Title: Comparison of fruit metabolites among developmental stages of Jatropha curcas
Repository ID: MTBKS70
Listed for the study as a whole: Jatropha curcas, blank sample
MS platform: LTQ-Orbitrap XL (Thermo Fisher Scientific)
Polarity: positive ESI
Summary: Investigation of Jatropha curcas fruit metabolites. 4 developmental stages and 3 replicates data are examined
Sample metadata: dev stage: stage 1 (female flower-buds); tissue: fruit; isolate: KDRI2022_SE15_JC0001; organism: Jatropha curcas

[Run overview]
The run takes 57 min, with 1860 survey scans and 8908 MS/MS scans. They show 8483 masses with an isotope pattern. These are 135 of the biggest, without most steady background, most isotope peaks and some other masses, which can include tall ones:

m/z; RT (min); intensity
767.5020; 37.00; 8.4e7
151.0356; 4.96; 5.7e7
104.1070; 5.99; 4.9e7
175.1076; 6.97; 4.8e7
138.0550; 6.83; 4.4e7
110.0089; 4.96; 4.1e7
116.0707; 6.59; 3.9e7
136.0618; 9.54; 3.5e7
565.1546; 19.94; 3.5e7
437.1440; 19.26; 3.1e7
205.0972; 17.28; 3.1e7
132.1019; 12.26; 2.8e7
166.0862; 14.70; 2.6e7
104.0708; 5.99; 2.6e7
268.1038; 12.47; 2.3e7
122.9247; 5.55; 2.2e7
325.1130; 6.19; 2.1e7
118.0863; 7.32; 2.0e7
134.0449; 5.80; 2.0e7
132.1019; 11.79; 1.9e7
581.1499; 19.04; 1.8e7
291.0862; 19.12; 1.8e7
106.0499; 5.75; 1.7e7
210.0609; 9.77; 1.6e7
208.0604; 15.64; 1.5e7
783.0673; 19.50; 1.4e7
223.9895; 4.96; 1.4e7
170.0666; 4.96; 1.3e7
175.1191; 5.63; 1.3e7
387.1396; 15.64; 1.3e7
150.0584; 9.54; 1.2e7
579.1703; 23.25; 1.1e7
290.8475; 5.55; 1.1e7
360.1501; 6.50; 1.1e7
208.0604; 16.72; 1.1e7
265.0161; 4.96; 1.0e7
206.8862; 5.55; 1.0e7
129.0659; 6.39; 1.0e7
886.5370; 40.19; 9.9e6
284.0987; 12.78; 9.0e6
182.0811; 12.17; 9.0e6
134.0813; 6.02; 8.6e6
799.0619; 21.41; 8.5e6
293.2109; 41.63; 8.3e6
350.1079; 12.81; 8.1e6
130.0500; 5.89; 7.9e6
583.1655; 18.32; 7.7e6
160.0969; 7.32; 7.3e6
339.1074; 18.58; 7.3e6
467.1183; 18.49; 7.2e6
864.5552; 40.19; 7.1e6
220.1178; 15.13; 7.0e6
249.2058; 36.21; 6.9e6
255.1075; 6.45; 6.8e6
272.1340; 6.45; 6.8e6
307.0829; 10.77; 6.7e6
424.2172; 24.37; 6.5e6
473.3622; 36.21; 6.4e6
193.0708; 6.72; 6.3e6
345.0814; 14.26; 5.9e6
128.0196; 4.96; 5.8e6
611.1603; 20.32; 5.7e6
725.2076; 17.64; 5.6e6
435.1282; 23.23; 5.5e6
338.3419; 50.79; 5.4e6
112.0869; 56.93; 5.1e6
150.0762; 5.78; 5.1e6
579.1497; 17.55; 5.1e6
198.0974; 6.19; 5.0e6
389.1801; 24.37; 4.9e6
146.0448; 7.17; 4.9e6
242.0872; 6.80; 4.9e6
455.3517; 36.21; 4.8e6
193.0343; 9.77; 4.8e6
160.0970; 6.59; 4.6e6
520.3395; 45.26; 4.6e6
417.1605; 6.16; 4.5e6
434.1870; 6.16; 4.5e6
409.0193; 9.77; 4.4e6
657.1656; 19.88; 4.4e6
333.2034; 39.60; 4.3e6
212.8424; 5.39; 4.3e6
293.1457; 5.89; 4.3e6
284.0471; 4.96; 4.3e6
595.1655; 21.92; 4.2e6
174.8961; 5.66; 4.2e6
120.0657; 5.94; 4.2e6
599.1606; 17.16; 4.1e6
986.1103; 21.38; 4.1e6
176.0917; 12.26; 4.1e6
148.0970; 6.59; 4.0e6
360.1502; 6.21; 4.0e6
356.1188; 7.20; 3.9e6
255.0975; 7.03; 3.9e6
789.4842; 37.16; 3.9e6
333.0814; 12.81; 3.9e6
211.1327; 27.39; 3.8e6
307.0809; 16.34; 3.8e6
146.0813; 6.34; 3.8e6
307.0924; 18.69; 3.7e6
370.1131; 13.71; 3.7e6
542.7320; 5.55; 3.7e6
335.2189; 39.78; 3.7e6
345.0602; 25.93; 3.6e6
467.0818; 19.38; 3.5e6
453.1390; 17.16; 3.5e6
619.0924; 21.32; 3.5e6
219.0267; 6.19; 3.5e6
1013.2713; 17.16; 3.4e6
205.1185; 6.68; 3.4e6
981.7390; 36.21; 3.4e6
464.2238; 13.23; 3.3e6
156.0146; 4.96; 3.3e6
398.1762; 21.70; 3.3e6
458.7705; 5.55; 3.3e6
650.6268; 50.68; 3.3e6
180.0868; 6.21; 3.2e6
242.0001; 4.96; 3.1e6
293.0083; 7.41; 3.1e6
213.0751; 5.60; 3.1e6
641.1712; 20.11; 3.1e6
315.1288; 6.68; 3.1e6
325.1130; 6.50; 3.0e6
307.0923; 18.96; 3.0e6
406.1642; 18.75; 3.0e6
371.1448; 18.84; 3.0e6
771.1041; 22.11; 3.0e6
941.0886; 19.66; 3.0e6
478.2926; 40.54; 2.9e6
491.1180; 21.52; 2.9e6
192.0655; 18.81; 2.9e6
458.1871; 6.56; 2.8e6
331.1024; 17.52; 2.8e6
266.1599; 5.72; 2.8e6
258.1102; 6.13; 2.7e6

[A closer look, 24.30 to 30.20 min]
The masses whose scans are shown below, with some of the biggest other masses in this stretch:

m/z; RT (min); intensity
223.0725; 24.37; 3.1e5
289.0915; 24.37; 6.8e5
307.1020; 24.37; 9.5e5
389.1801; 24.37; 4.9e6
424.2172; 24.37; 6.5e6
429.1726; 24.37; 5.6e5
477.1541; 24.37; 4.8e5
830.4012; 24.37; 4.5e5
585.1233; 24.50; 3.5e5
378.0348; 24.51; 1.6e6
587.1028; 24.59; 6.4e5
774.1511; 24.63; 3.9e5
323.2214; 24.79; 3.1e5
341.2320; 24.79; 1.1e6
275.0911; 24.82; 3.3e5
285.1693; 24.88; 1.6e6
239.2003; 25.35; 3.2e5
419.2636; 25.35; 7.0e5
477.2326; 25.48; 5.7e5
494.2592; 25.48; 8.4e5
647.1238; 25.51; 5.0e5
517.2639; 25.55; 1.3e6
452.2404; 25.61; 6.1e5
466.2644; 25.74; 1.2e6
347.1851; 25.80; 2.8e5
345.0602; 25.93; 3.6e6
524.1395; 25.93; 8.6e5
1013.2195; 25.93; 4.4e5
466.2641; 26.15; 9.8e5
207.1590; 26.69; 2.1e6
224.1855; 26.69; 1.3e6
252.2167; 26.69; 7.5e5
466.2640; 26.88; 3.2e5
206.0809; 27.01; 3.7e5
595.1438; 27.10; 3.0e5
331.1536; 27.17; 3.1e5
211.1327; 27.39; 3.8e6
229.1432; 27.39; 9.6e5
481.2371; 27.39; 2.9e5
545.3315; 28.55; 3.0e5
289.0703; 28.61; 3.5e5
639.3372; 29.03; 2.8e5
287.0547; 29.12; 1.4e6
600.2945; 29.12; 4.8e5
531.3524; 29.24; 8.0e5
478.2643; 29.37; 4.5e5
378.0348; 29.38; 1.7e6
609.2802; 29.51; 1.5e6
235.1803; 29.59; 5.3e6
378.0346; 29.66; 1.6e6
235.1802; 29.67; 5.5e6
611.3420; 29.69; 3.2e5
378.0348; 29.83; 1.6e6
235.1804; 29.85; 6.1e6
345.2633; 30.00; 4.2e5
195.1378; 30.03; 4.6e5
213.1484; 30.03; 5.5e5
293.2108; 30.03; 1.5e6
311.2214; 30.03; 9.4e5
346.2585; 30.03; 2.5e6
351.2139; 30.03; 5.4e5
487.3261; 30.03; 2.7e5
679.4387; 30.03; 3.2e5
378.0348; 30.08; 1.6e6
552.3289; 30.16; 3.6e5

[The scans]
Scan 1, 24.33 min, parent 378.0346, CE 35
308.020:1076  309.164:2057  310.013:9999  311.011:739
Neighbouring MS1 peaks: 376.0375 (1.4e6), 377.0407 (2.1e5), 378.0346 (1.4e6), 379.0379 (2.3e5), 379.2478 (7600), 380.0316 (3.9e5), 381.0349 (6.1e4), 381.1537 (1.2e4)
Reads as inorganic or metal-containing ion. A better scan would help confirm this. (p = 0.78)

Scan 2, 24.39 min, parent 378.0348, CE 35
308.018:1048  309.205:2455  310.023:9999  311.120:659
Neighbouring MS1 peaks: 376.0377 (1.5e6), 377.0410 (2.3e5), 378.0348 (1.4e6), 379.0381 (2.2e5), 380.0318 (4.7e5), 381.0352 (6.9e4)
Reads as inorganic or metal-containing ion. A better scan would help confirm this. (p = 0.78)

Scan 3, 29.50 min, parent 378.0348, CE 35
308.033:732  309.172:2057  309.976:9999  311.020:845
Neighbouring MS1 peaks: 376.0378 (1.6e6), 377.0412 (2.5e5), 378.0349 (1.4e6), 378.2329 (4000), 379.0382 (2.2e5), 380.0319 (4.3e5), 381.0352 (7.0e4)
Reads as inorganic or metal-containing ion. A better scan would help confirm this. (p = 0.78)

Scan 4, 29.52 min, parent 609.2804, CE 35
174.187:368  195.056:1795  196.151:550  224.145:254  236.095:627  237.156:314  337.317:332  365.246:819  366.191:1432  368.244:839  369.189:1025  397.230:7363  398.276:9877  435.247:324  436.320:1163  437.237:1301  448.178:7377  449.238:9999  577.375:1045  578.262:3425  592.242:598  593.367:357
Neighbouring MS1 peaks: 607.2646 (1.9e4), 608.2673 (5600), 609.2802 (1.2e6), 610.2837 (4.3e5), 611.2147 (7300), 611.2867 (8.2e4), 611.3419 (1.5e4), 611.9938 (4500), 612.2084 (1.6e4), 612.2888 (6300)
Likely Reserpine, COC(=O)C1C2CC3c4[nH]c5cc(OC)ccc5c4CCN3CC2CC(OC(=O)c2cc(OC)c(OC)c(OC)c2)C1OC or a close isomer (C33H40N2O9, [M+H]+). A better scan would help confirm this. (p = 0.71).
Structure candidates for C33H40N2O9 [M+H]+, most likely first:
Reserpine, COC(=O)C1C2CC3c4[nH]c5cc(OC)ccc5c4CCN3CC2CC(OC(=O)c2cc(OC)c(OC)c(OC)c2)C1OC, p=23%
Methoserpidine, COC(=O)C1C2CC3c4[nH]c5ccc(OC)cc5c4CCN3CC2CC(OC(=O)c2cc(OC)c(OC)c(OC)c2)C1OC, p=9%
something else, p=68%

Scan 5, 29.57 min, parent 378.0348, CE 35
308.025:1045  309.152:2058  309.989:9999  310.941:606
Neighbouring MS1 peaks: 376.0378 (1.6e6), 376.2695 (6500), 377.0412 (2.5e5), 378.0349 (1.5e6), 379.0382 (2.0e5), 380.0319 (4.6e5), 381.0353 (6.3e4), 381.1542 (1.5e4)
Reads as inorganic or metal-containing ion. A better scan would help confirm this. (p = 0.78)

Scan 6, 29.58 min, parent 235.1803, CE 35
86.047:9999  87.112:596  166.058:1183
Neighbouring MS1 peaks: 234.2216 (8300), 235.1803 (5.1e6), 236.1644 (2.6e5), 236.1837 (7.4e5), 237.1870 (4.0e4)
Ion formula probably C14H23N2O+. (p = 0.63)

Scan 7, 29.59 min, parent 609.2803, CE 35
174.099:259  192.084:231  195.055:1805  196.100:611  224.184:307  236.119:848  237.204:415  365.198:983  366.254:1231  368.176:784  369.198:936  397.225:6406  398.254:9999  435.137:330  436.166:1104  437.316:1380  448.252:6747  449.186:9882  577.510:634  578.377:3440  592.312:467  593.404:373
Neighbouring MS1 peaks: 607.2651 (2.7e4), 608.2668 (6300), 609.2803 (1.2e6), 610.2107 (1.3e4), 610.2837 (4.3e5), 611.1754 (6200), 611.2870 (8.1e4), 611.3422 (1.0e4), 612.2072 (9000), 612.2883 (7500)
Ion formula probably C33H41N2O9+. A better scan would help confirm this.

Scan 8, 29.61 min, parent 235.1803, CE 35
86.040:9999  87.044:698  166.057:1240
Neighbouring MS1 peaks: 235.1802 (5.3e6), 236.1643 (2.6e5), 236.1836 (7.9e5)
Ion formula probably C14H23N2O+. A better scan would help confirm this. Some main peaks are unassigned, so the spectrum may be mixed.

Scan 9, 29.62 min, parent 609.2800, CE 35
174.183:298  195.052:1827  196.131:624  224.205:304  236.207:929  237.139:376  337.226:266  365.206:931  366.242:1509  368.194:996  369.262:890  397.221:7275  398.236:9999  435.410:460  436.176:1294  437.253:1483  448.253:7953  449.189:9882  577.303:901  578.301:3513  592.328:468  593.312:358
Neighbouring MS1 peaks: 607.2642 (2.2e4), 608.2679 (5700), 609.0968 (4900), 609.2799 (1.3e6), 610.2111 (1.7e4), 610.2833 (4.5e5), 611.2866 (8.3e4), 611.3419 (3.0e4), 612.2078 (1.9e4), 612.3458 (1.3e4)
Tentatively Reserpine, COC(=O)C1C2CC3c4[nH]c5cc(OC)ccc5c4CCN3CC2CC(OC(=O)c2cc(OC)c(OC)c(OC)c2)C1OC (C33H40N2O9, [M+H]+). A better scan would help confirm this. (p = 0.58).
Structure candidates for C33H40N2O9 [M+H]+, most likely first:
Reserpine, COC(=O)C1C2CC3c4[nH]c5cc(OC)ccc5c4CCN3CC2CC(OC(=O)c2cc(OC)c(OC)c(OC)c2)C1OC, p=58%
Methoserpidine, COC(=O)C1C2CC3c4[nH]c5ccc(OC)cc5c4CCN3CC2CC(OC(=O)c2cc(OC)c(OC)c(OC)c2)C1OC, p=13%
something else, p=29%

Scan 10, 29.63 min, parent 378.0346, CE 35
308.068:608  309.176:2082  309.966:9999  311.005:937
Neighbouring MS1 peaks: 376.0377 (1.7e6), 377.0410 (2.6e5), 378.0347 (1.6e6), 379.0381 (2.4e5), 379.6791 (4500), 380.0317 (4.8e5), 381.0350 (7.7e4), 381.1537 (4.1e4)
Reads as inorganic or metal-containing ion. A better scan would help confirm this. (p = 0.78)

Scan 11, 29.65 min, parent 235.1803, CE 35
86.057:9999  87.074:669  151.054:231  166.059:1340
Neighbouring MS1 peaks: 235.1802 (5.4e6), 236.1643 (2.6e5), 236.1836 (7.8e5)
Ion formula probably C14H23N2O+. Some main peaks are unassigned, so the spectrum may be mixed.

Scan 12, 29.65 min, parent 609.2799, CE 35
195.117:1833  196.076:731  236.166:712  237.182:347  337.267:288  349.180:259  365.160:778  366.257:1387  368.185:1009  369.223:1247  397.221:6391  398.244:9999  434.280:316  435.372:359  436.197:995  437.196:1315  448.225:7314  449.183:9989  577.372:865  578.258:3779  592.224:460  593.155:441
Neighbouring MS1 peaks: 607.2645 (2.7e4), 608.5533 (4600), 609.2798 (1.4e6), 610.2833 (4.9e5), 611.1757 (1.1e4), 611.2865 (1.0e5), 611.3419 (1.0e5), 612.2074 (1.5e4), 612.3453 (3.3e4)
Tentatively Reserpine, COC(=O)C1C2CC3c4[nH]c5cc(OC)ccc5c4CCN3CC2CC(OC(=O)c2cc(OC)c(OC)c(OC)c2)C1OC (C33H40N2O9, [M+H]+). A better scan would help confirm this. (p = 0.58).
Structure candidates for C33H40N2O9 [M+H]+, most likely first:
Reserpine, COC(=O)C1C2CC3c4[nH]c5cc(OC)ccc5c4CCN3CC2CC(OC(=O)c2cc(OC)c(OC)c(OC)c2)C1OC, p=58%
Methoserpidine, COC(=O)C1C2CC3c4[nH]c5ccc(OC)cc5c4CCN3CC2CC(OC(=O)c2cc(OC)c(OC)c(OC)c2)C1OC, p=13%
something else, p=29%

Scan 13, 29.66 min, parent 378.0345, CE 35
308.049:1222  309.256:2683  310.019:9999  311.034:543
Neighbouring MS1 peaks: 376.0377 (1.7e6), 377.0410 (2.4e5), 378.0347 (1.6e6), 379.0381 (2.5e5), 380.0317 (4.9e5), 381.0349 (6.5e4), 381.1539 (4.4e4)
Reads as inorganic or metal-containing ion. A better scan would help confirm this. (p = 0.78)

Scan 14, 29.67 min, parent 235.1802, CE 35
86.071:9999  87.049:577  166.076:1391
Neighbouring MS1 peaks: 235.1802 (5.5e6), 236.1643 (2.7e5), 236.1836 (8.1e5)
Ion formula probably C14H23N2O+. A better scan would help confirm this. (p = 0.73)

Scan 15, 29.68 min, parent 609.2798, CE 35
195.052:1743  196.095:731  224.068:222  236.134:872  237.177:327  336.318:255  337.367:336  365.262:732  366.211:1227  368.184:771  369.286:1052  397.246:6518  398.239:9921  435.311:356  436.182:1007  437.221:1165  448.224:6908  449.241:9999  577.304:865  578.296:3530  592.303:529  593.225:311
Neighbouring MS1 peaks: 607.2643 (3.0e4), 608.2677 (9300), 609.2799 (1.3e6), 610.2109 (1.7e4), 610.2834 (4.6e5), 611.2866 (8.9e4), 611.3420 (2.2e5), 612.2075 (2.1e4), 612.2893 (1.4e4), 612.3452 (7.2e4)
Tentatively Reserpine, COC(=O)C1C2CC3c4[nH]c5cc(OC)ccc5c4CCN3CC2CC(OC(=O)c2cc(OC)c(OC)c(OC)c2)C1OC (C33H40N2O9, [M+H]+). A better scan would help confirm this. (p = 0.58).
Structure candidates for C33H40N2O9 [M+H]+, most likely first:
Reserpine, COC(=O)C1C2CC3c4[nH]c5cc(OC)ccc5c4CCN3CC2CC(OC(=O)c2cc(OC)c(OC)c(OC)c2)C1OC, p=58%
Methoserpidine, COC(=O)C1C2CC3c4[nH]c5ccc(OC)cc5c4CCN3CC2CC(OC(=O)c2cc(OC)c(OC)c(OC)c2)C1OC, p=13%
something else, p=29%

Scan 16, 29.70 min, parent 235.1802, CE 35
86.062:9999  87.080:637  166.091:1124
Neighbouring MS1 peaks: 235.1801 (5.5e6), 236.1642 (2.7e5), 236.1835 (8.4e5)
Ion formula probably C14H23N2O+. A better scan would help confirm this. (p = 0.73)

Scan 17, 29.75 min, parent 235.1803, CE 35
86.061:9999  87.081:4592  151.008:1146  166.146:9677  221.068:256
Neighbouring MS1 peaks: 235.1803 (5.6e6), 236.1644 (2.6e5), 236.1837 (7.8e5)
Ion formula probably C14H23N2O+. A better scan would help confirm this. (p = 0.73)

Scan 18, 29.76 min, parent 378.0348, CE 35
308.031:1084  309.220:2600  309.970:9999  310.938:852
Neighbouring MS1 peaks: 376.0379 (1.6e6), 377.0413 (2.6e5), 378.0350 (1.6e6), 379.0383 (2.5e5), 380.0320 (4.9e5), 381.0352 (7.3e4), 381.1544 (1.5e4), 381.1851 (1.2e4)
Reads as inorganic or metal-containing ion. A better scan would help confirm this. (p = 0.78)

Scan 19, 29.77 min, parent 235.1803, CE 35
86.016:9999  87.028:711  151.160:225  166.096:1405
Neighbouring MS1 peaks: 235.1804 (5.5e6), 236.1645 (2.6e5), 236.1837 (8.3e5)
Ion formula probably C14H23N2O+. A better scan would help confirm this. (p = 0.73)

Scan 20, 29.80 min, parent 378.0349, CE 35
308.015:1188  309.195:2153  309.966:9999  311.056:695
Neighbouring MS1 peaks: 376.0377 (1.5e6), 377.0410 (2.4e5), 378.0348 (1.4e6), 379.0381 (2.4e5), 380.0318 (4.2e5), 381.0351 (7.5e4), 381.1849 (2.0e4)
Reads as inorganic or metal-containing ion. A better scan would help confirm this. (p = 0.78)

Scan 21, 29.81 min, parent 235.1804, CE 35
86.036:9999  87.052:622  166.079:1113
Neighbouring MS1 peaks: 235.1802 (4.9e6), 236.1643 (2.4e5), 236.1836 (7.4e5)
Ion formula probably C14H23N2O+. A better scan would help confirm this. Some main peaks are unassigned, so the spectrum may be mixed.

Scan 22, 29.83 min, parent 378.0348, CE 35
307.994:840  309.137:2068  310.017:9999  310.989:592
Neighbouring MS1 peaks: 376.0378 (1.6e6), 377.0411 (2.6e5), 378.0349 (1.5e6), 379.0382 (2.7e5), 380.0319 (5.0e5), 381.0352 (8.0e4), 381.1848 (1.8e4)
Reads as inorganic or metal-containing ion. A better scan would help confirm this. (p = 0.78)

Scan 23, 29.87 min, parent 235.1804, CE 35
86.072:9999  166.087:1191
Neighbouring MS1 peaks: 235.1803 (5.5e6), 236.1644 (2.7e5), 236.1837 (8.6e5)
Ion formula probably C14H23N2O+. A better scan would help confirm this. (p = 0.73)

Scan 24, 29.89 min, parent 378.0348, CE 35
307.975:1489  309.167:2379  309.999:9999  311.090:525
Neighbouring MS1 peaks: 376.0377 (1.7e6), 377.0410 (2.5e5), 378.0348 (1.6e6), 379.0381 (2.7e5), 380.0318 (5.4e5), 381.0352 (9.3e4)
Reads as inorganic or metal-containing ion. A better scan would help confirm this. (p = 0.78)

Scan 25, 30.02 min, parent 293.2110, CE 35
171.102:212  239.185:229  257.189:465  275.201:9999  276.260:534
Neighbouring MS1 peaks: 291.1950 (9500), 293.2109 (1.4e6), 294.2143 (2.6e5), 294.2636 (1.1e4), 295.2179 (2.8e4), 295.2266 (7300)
Ion formula C18H29O3+; adduct and structure open. (p = 0.95)

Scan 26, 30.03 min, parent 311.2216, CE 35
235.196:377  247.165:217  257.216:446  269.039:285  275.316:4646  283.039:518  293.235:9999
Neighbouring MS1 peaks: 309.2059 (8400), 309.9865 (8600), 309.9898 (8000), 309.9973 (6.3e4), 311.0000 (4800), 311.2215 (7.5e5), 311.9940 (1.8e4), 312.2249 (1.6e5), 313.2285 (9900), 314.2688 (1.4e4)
Ion formula C18H31O4+; adduct and structure open. Another ion of the same compound would help confirm this. Some main peaks are unassigned, so the spectrum may be mixed.

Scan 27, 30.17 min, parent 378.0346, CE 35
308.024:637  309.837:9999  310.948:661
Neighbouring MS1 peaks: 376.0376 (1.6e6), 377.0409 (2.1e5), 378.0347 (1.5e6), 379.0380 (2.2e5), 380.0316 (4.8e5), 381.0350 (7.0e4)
Reads as inorganic or metal-containing ion. A better scan would help confirm this. (p = 0.78)

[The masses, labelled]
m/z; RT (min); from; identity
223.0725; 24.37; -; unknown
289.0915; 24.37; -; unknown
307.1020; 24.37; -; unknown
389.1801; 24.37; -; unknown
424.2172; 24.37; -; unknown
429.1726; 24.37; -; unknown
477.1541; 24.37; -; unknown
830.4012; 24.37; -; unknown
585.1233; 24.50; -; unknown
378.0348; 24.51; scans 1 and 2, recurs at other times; probably an inorganic or metal-containing ion (perhaps background, or a peak's tail)
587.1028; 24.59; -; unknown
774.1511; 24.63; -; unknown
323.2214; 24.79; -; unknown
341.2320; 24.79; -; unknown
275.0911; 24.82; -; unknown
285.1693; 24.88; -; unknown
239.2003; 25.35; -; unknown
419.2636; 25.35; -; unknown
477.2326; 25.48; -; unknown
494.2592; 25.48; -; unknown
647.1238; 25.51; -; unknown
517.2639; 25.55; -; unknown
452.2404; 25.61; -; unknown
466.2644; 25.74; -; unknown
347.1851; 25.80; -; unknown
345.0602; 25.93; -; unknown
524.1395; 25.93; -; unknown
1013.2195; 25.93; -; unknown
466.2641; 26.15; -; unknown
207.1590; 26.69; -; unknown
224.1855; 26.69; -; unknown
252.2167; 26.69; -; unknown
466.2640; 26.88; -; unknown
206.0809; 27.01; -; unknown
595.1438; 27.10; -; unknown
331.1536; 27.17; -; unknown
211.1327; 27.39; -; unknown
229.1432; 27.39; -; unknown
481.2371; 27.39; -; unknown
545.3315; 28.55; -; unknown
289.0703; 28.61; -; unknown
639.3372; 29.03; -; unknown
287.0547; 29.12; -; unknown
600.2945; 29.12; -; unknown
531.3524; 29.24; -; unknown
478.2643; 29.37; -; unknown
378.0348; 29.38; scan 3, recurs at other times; probably an inorganic or metal-containing ion (perhaps background, or a peak's tail)
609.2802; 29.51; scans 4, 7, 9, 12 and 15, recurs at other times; likely Reserpine or an isomer, C33H40N2O9 [M+H]+, often an added standard (perhaps background, or a peak's tail)
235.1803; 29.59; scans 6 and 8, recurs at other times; tentatively C14H23N2O+ (perhaps background, or a peak's tail)
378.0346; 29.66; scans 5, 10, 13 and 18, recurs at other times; probably an inorganic or metal-containing ion (perhaps background, or a peak's tail)
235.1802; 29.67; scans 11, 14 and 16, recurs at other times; tentatively C14H23N2O+ (the spectrum may be mixed) (perhaps background, or a peak's tail)
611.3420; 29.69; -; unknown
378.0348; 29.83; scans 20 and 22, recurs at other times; probably an inorganic or metal-containing ion (perhaps background, or a peak's tail)
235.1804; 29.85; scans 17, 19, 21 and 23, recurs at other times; tentatively C14H23N2O+ (perhaps background, or a peak's tail)
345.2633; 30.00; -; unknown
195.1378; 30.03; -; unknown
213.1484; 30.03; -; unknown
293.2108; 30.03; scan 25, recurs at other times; C18H29O3+ (perhaps background, or a peak's tail)
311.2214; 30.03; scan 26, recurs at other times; probably C18H31O4+ (the spectrum may be mixed) (perhaps background, or a peak's tail)
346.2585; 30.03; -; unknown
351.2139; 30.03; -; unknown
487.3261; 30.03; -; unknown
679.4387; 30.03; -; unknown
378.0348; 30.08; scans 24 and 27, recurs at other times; probably an inorganic or metal-containing ion (perhaps background, or a peak's tail)
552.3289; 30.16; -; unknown